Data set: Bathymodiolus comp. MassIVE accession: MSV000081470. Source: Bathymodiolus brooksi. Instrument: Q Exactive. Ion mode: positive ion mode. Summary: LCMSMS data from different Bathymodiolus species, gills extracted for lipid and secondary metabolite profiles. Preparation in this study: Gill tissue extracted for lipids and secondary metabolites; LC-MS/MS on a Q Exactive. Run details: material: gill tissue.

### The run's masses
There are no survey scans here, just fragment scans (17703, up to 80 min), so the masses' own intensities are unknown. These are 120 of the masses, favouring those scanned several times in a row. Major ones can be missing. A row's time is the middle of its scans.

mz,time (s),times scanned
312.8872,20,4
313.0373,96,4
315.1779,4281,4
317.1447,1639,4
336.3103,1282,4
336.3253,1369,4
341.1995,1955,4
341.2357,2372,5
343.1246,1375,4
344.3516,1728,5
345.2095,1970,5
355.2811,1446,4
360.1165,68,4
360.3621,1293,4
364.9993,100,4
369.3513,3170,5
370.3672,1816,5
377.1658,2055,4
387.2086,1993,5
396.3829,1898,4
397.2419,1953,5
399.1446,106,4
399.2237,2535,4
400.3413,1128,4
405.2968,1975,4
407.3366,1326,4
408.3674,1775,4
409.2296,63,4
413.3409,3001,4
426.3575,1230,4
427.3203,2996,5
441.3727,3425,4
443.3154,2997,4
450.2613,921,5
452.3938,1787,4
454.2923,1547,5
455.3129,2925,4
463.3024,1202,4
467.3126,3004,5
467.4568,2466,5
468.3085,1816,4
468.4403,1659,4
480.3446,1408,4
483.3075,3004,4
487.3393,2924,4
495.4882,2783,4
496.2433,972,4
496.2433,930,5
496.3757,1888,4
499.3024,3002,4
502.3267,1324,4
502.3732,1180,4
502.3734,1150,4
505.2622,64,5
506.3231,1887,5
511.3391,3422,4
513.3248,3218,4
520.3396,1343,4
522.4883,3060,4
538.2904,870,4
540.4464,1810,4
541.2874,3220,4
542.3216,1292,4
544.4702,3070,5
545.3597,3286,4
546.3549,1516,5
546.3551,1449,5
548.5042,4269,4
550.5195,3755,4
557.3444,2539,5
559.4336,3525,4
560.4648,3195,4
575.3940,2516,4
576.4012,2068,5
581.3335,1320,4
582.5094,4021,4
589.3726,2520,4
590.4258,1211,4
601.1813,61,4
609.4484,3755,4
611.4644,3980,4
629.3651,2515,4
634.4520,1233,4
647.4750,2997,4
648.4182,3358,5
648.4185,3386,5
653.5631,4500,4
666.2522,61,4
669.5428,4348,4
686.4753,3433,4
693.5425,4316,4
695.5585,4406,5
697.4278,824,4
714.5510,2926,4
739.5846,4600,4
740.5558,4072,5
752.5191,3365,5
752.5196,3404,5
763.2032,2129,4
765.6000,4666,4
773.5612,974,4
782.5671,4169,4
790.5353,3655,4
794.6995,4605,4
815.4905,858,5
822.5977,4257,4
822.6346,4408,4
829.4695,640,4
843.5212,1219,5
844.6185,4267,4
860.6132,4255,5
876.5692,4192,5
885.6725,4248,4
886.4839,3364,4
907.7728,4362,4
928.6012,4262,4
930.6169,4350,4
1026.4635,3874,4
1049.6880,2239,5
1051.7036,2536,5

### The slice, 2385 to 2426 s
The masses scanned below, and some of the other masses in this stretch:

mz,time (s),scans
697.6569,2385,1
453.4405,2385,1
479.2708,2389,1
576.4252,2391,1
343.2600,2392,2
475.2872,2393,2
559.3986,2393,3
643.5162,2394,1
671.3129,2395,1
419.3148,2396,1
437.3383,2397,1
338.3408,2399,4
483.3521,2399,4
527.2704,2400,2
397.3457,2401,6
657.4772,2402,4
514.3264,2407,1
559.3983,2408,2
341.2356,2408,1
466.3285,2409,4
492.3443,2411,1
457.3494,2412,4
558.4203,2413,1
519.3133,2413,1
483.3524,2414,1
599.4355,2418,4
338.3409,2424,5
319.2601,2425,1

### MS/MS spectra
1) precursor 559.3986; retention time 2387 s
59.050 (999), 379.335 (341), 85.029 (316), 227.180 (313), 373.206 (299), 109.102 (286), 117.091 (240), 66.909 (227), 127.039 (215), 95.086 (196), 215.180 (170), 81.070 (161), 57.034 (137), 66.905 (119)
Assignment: Composition C34H55O6+; not identified further. Estimated probability 0.93. Likely class: Steroids and steroid derivatives.
Peak formulas, by exact mass:
57.034 C3H5O+
59.050 C3H7O+
81.070 C6H9+
85.029 C4H5O2+
95.086 C7H11+
109.102 C8H13+
117.091 C6H13O2+
127.039 C6H7O3+
215.180 C16H23+
227.180 C17H23+

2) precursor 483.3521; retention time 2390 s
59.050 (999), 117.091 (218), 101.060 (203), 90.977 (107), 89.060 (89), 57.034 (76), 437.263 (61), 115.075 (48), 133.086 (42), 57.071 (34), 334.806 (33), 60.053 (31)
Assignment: [M+H]+ of C24H50O9: PPG (8), CC(O)COC(C)COC(C)COC(C)COC(C)COC(C)COC(C)COC(C)CO, or an isomer much like it. Estimated probability 0.93.
Peak formulas, by exact mass:
57.034 C3H5O+
59.050 C3H7O+
89.060 C4H9O2+
101.060 C5H9O2+
115.075 C6H11O2+
117.091 C6H13O2+
133.086 C6H13O3+
Possible structures for C24H50O9 [M+H]+ (probability):
0.43 PPG (8), CC(O)COC(C)COC(C)COC(C)COC(C)COC(C)COC(C)COC(C)CO
0.57 other

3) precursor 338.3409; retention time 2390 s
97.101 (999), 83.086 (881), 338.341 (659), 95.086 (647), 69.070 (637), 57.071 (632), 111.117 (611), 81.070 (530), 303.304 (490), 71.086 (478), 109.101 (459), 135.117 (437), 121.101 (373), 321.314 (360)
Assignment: Composition C22H44NO+; not identified further. Possibly formed in the source. Estimated probability 1.00.
Peak formulas, by exact mass:
57.071 C4H9+
69.070 C5H9+
71.086 C5H11+
81.070 C6H9+
83.086 C6H11+
95.086 C7H11+
97.101 C7H13+
109.101 C8H13+
111.117 C8H15+
121.101 C9H13+
135.117 C10H15+
338.341 C22H44NO+ precursor

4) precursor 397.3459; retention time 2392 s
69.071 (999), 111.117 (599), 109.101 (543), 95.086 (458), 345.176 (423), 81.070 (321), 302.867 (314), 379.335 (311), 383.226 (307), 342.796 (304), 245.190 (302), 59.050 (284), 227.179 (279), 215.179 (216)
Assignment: Composition C28H45O+; not identified further. Estimated probability 1.00.
Peak formulas, by exact mass:
59.050 C3H7O+
69.071 C5H9+
81.070 C6H9+
95.086 C7H11+
109.101 C8H13+
111.117 C8H15+
215.179 C16H23+ loss of C12H22O
227.179 C17H23+ loss of C11H22O

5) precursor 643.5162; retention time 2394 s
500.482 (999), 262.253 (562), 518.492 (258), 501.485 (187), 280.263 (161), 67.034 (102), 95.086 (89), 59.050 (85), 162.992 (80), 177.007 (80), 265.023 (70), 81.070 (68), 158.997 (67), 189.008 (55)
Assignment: Composition C36H72N2O5P+; not identified further.

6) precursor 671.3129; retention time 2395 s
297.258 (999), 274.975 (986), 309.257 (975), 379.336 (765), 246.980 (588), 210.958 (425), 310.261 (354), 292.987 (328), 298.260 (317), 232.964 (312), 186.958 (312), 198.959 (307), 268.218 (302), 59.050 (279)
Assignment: No confident match or formula.

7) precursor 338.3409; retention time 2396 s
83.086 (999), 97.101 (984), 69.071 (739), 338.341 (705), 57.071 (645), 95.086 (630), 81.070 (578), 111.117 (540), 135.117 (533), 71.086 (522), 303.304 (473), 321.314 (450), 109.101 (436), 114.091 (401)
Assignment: Composition C22H44NO+; not identified further. Possibly formed in the source. Estimated probability 1.00.
Peak formulas, by exact mass:
57.071 C4H9+
69.071 C5H9+
71.086 C5H11+
81.070 C6H9+
83.086 C6H11+
95.086 C7H11+
97.101 C7H13+
109.101 C8H13+
111.117 C8H15+
114.091 C6H12NO+
135.117 C10H15+
338.341 C22H44NO+ precursor

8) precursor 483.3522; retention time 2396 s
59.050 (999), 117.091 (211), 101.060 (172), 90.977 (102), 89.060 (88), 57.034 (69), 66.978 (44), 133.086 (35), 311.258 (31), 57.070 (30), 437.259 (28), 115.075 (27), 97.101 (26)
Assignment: [M+H]+ of C24H50O9: PPG (8), CC(O)COC(C)COC(C)COC(C)COC(C)COC(C)COC(C)COC(C)CO, or an isomer much like it. Estimated probability 0.93. Likely class: Organooxygen compounds.
Peak formulas, by exact mass:
57.034 C3H5O+
59.050 C3H7O+
89.060 C4H9O2+
101.060 C5H9O2+
117.091 C6H13O2+
Possible structures for C24H50O9 [M+H]+ (probability):
0.43 PPG (8), CC(O)COC(C)COC(C)COC(C)COC(C)COC(C)COC(C)COC(C)CO
0.57 other

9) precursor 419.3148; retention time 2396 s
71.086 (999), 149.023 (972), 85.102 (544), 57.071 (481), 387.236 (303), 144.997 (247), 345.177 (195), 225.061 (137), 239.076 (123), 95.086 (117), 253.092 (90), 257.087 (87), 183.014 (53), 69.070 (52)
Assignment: Ranked ion formulas (unconfirmed): C26H43O4+ 0.60. If right, neutral C26H42O4, [M+H]+. If C26H43O4+: assigned ions: 149.023 C8H5O3+, 95.086 C7H11+, 85.102 C6H13+, 71.086 C5H11+, 69.070 C5H9+, 57.071 C4H9+.

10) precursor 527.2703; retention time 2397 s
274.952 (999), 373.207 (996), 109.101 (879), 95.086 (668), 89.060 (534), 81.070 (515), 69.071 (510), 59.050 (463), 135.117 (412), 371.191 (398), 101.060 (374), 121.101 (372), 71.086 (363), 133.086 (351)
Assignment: Fragments with one fitting formula: 135.117 C10H15+, 133.086 C6H13O3+, 121.101 C9H13+, 109.101 C8H13+, 101.060 C5H9O2+, 95.086 C7H11+, 89.060 C4H9O2+, 81.070 C6H9+, 71.086 C5H11+, 69.071 C5H9+, 59.050 C3H7O+.

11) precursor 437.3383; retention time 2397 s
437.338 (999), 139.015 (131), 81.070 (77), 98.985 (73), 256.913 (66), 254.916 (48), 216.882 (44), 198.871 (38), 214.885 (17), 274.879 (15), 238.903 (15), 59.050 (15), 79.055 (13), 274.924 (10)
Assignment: Fragments with one fitting formula: 81.070 C6H9+, 79.055 C6H7+, 59.050 C3H7O+.

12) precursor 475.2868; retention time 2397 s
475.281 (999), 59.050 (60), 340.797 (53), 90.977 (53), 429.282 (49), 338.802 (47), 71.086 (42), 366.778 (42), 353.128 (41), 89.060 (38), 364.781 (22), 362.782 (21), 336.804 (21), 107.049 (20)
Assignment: Neutral losses: CH2O2 to 429.282. Fragments with one fitting formula: 107.049 C7H7O+, 89.060 C4H9O2+, 71.086 C5H11+, 59.050 C3H7O+.

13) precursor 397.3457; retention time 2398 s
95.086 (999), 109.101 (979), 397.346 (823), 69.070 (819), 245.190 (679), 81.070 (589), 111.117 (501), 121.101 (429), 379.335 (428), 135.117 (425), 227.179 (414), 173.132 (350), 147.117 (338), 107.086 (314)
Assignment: Composition C28H45O+; not identified further. Estimated probability 1.00. Likely class: Steroids and steroid derivatives.
Peak formulas, by exact mass:
69.070 C5H9+
81.070 C6H9+
95.086 C7H11+
107.086 C8H11+
109.101 C8H13+
111.117 C8H15+
121.101 C9H13+
135.117 C10H15+
147.117 C11H15+
173.132 C13H17+
227.179 C17H23+ loss of C11H22O
245.190 C17H25O+ loss of C11H20
397.346 C28H45O+ precursor

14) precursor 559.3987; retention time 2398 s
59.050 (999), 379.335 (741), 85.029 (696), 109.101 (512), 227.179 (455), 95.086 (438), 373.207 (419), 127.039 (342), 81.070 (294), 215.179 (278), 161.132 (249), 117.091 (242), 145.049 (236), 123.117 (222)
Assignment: Composition C34H55O6+; not identified further. Estimated probability 0.93.
Peak formulas, by exact mass:
59.050 C3H7O+
81.070 C6H9+
85.029 C4H5O2+
95.086 C7H11+
109.101 C8H13+
117.091 C6H13O2+
123.117 C9H15+
127.039 C6H7O3+
145.049 C6H9O4+
161.132 C12H17+

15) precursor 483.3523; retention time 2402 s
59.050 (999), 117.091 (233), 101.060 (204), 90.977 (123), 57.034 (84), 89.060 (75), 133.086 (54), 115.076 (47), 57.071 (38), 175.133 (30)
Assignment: Formula C24H50O9, ion [M+H]+. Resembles PPG (8) (CC(O)COC(C)COC(C)COC(C)COC(C)COC(C)COC(C)COC(C)CO) but not peak for peak; possibly an isomer.
Peak formulas, by exact mass:
57.034 C3H5O+
59.050 C3H7O+
115.076 C6H11O2+
117.091 C6H13O2+
175.133 C9H19O3+

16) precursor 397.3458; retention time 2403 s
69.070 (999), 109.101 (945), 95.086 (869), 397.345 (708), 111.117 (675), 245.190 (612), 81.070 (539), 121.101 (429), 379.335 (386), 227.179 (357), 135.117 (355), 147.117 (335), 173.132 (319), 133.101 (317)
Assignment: Composition C28H45O+; not identified further. Estimated probability 1.00.
Peak formulas, by exact mass:
69.070 C5H9+
81.070 C6H9+
95.086 C7H11+
109.101 C8H13+
111.117 C8H15+
121.101 C9H13+
133.101 C10H13+
135.117 C10H15+
147.117 C11H15+
173.132 C13H17+
227.179 C17H23+ loss of C11H22O
245.190 C17H25O+ loss of C11H20
397.345 C28H45O+ precursor

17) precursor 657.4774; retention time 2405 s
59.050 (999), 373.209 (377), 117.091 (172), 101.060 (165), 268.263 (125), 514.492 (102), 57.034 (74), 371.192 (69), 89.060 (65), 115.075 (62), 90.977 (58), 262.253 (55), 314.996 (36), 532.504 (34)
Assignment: Likely PPG (11), CC(O)COC(C)COC(C)COC(C)COC(C)COC(C)COC(C)COC(C)COC(C)COC(C)COC(C)CO (C33H68O12, [M+H]+). A better scan would help confirm this. Estimated probability 0.85.
Peak formulas, by exact mass:
57.034 C3H5O+
59.050 C3H7O+
89.060 C4H9O2+ (piece *COC(C)CO)
101.060 C5H9O2+
115.075 C6H11O2+
117.091 C6H13O2+
371.192 C15H31O10+
Possible structures for C33H68O12 [M+H]+ (probability):
0.85 PPG (11), CC(O)COC(C)COC(C)COC(C)COC(C)COC(C)COC(C)COC(C)COC(C)COC(C)COC(C)CO
0.15 other

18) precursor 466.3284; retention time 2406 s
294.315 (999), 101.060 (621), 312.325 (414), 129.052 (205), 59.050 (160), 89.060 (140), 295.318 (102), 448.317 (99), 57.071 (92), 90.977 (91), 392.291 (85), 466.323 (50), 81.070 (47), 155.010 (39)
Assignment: Best ion formula, uncertain: C23H49NO6P+. This spectrum alone may not be enough to confirm it.

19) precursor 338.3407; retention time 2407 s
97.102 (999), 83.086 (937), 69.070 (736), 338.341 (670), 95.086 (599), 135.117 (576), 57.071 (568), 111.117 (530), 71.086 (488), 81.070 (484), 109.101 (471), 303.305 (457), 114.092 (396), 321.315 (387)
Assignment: Composition C22H44NO+; not identified further. Estimated probability 1.00. Likely class: Fatty Acyls. Possibly formed in the source.
Peak formulas, by exact mass:
57.071 C4H9+
69.070 C5H9+
71.086 C5H11+
81.070 C6H9+
83.086 C6H11+
95.086 C7H11+
97.102 C7H13+
109.101 C8H13+
111.117 C8H15+
114.092 C6H12NO+
135.117 C10H15+
303.305 C22H39+ loss of H2O + NH3
338.341 C22H44NO+ precursor

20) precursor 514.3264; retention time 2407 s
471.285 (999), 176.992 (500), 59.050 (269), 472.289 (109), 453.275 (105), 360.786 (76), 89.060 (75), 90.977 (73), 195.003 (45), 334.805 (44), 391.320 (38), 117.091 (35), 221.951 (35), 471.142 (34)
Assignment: A weak lead: LPE O-20:2, C25H50NO6P, [M+Na]+. Estimated probability 0.70.
Peak formulas, by exact mass:
59.050 C3H7O+
176.992 C3H7NaO5P+
195.003 C3H9NaO6P+
453.275 C23H43NaO5P+ loss of C2H7NO
471.285 C23H45NaO6P+ loss of C2H5N

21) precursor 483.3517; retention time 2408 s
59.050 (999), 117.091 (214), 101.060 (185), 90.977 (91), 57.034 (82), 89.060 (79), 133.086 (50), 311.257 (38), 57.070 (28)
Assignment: Level 3: C24H50O9 | [M+H]+ | PPG (8) or isomer | CC(O)COC(C)COC(C)COC(C)COC(C)COC(C)COC(C)COC(C)CO.
Peak formulas, by exact mass:
57.034 C3H5O+
59.050 C3H7O+
117.091 C6H13O2+

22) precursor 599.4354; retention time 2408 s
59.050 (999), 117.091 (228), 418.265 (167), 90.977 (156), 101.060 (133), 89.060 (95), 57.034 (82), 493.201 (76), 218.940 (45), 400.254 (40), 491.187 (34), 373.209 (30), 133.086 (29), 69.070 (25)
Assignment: Tentatively CC(O)COC(C)COC(C)COC(C)COC(C)COCC(C)OCC(C)OCC(C)OCC(C)OCC(C)O or a related isomer (C30H62O11, [M+H]+). Estimated probability 0.52.
Peak formulas, by exact mass:
57.034 C3H5O+
59.050 C3H7O+
89.060 C4H9O2+
101.060 C5H9O2+
117.091 C6H13O2+

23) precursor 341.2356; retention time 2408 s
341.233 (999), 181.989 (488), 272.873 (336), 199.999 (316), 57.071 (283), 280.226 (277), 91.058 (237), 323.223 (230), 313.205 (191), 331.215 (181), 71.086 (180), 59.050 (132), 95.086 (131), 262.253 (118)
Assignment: Neutral losses: C2H4 to 313.205. Fragments with one fitting formula: 95.086 C7H11+, 71.086 C5H11+.

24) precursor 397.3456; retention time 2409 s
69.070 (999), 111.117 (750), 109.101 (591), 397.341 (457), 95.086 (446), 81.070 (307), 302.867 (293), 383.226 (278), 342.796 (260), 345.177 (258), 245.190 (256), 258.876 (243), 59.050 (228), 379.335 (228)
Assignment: Composition C28H45O+; not identified further. Estimated probability 1.00. Likely class: Steroids and steroid derivatives.
Peak formulas, by exact mass:
59.050 C3H7O+
69.070 C5H9+
81.070 C6H9+
95.086 C7H11+
109.101 C8H13+
111.117 C8H15+
245.190 C17H25O+ loss of C11H20

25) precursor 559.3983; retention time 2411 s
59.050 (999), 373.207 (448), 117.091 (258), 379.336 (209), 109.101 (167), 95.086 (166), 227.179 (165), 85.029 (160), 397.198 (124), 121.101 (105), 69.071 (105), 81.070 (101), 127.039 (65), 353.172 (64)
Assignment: Best ion formula, uncertain: C34H55O6+. Estimated probability 0.58.
Peak formulas, by exact mass:
59.050 C3H7O+
69.071 C5H9+
81.070 C6H9+
85.029 C4H5O2+
95.086 C7H11+
109.101 C8H13+
117.091 C6H13O2+
121.101 C9H13+
127.039 C6H7O3+
379.336 C28H43+ loss of C6H12O6
Possible structures for C34H54O6 [M+H]+ (probability):
0.14 ergosterol glucoside, CC(C)C(C)C=CC(C)C1CCC2C3=CC=C4CC(OC5OC(CO)C(O)C(O)C5O)CCC4(C)C3CCC21C
0.86 other

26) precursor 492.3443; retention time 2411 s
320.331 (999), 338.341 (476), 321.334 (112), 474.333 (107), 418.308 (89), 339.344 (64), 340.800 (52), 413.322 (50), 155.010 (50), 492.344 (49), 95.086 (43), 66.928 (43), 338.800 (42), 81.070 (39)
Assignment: Composition C25H51NO6P+; not identified further.

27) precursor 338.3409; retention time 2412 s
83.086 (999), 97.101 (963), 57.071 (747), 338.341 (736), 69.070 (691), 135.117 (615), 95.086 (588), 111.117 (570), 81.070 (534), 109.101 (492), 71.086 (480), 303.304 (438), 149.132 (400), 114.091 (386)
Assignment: Composition C22H44NO+; not identified further. Possibly formed in the source. Estimated probability 1.00.
Peak formulas, by exact mass:
57.071 C4H9+
69.070 C5H9+
71.086 C5H11+
81.070 C6H9+
83.086 C6H11+
95.086 C7H11+
97.101 C7H13+
109.101 C8H13+
111.117 C8H15+
114.091 C6H12NO+
135.117 C10H15+
149.132 C11H17+
338.341 C22H44NO+ precursor

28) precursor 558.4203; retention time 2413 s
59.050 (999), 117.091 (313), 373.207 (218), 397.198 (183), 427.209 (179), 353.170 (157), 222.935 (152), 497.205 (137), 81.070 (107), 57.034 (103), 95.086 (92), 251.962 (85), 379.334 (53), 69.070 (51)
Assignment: [M+NH4]+ of C27H56O10; probably PPG (9), CC(O)COC(C)COC(C)COC(C)COC(C)COC(C)COC(C)COC(C)COC(C)CO or a near isomer. Estimated probability 0.87.
Peak formulas, by exact mass:
57.034 C3H5O+
59.050 C3H7O+
69.070 C5H9+
81.070 C6H9+
95.086 C7H11+
117.091 C6H13O2+
373.207 C15H33O10+ loss of C12H27N
Possible structures for C27H56O10 [M+NH4]+ (probability):
0.44 PPG (9), CC(O)COC(C)COC(C)COC(C)COC(C)COC(C)COC(C)COC(C)COC(C)CO
0.56 other

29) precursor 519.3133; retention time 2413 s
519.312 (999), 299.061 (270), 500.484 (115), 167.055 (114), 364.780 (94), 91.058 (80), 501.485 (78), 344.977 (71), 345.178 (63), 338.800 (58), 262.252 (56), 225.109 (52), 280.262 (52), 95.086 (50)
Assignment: Reads as siloxane background ion. A better scan would help confirm this. Estimated probability 0.93.

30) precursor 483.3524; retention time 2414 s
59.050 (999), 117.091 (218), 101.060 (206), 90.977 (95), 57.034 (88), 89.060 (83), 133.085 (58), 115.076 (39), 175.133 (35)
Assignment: [M+H]+ of C24H50O9: PPG (8), CC(O)COC(C)COC(C)COC(C)COC(C)COC(C)COC(C)COC(C)CO, or an isomer much like it. Estimated probability 0.94.
Peak formulas, by exact mass:
57.034 C3H5O+
59.050 C3H7O+
89.060 C4H9O2+
101.060 C5H9O2+
117.091 C6H13O2+
133.085 C6H13O3+
Possible structures for C24H50O9 [M+H]+ (probability):
0.44 PPG (8), CC(O)COC(C)COC(C)COC(C)COC(C)COC(C)COC(C)COC(C)CO
0.56 other

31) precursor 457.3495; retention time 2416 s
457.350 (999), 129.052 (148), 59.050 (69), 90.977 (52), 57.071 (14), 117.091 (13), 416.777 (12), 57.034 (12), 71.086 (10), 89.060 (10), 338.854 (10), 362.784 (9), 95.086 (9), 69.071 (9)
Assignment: Fragments with one fitting formula: 117.091 C6H13O2+, 95.086 C7H11+, 89.060 C4H9O2+, 71.086 C5H11+, 69.071 C5H9+, 59.050 C3H7O+, 57.071 C4H9+.

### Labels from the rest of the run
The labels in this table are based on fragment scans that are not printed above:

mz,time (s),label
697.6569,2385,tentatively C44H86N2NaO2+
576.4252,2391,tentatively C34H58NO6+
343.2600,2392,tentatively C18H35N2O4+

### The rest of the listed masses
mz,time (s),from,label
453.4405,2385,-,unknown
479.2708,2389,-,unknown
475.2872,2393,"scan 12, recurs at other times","unknown (perhaps background, or a peak's tail)"
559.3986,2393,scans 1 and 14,C34H55O6+
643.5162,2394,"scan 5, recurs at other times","probably C36H72N2O5P+ (perhaps background, or a peak's tail)"
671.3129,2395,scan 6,unknown
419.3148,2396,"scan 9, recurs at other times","unknown (perhaps background, or a peak's tail)"
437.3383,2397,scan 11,unknown
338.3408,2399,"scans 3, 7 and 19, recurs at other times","C22H44NO+ (perhaps background, or a peak's tail)"
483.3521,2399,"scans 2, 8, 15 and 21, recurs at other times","PPG (8) or an isomer, C24H50O9 [M+H]+, usually a lab contaminant (perhaps background, or a peak's tail)"
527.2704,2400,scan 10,unknown
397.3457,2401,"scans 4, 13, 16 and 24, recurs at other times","C28H45O+ (perhaps background, or a peak's tail)"
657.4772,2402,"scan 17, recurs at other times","likely PPG (11), C33H68O12 [M+H]+, usually a lab contaminant (perhaps background, or a peak's tail)"
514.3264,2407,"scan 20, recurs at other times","tentatively LPE O-20:2, C25H50NO6P [M+Na]+ (perhaps background, or a peak's tail)"
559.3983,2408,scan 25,tentatively C34H55O6+
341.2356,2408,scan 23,unknown
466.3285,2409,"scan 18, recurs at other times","tentatively C23H49NO6P+ (perhaps background, or a peak's tail)"
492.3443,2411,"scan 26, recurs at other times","probably C25H51NO6P+ (perhaps background, or a peak's tail)"
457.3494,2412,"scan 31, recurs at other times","unknown (perhaps background, or a peak's tail)"
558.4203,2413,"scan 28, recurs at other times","likely PPG (9) or an isomer, C27H56O10 [M+NH4]+, usually a lab contaminant (perhaps background, or a peak's tail)"
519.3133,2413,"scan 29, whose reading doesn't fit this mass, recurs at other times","unknown (perhaps background, or a peak's tail)"
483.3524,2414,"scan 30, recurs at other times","PPG (8) or an isomer, C24H50O9 [M+H]+, usually a lab contaminant (perhaps background, or a peak's tail)"
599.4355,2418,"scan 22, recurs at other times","tentatively CC(O)COC(C)COC(C)COC(C)COC(C)COCC(C)OCC(C)OCC(C)OCC(C)OCC(C)O or an isomer, C30H62O11 [M+H]+, usually a lab contaminant (perhaps background, or a peak's tail)"
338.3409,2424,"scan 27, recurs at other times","C22H44NO+ (perhaps background, or a peak's tail)"
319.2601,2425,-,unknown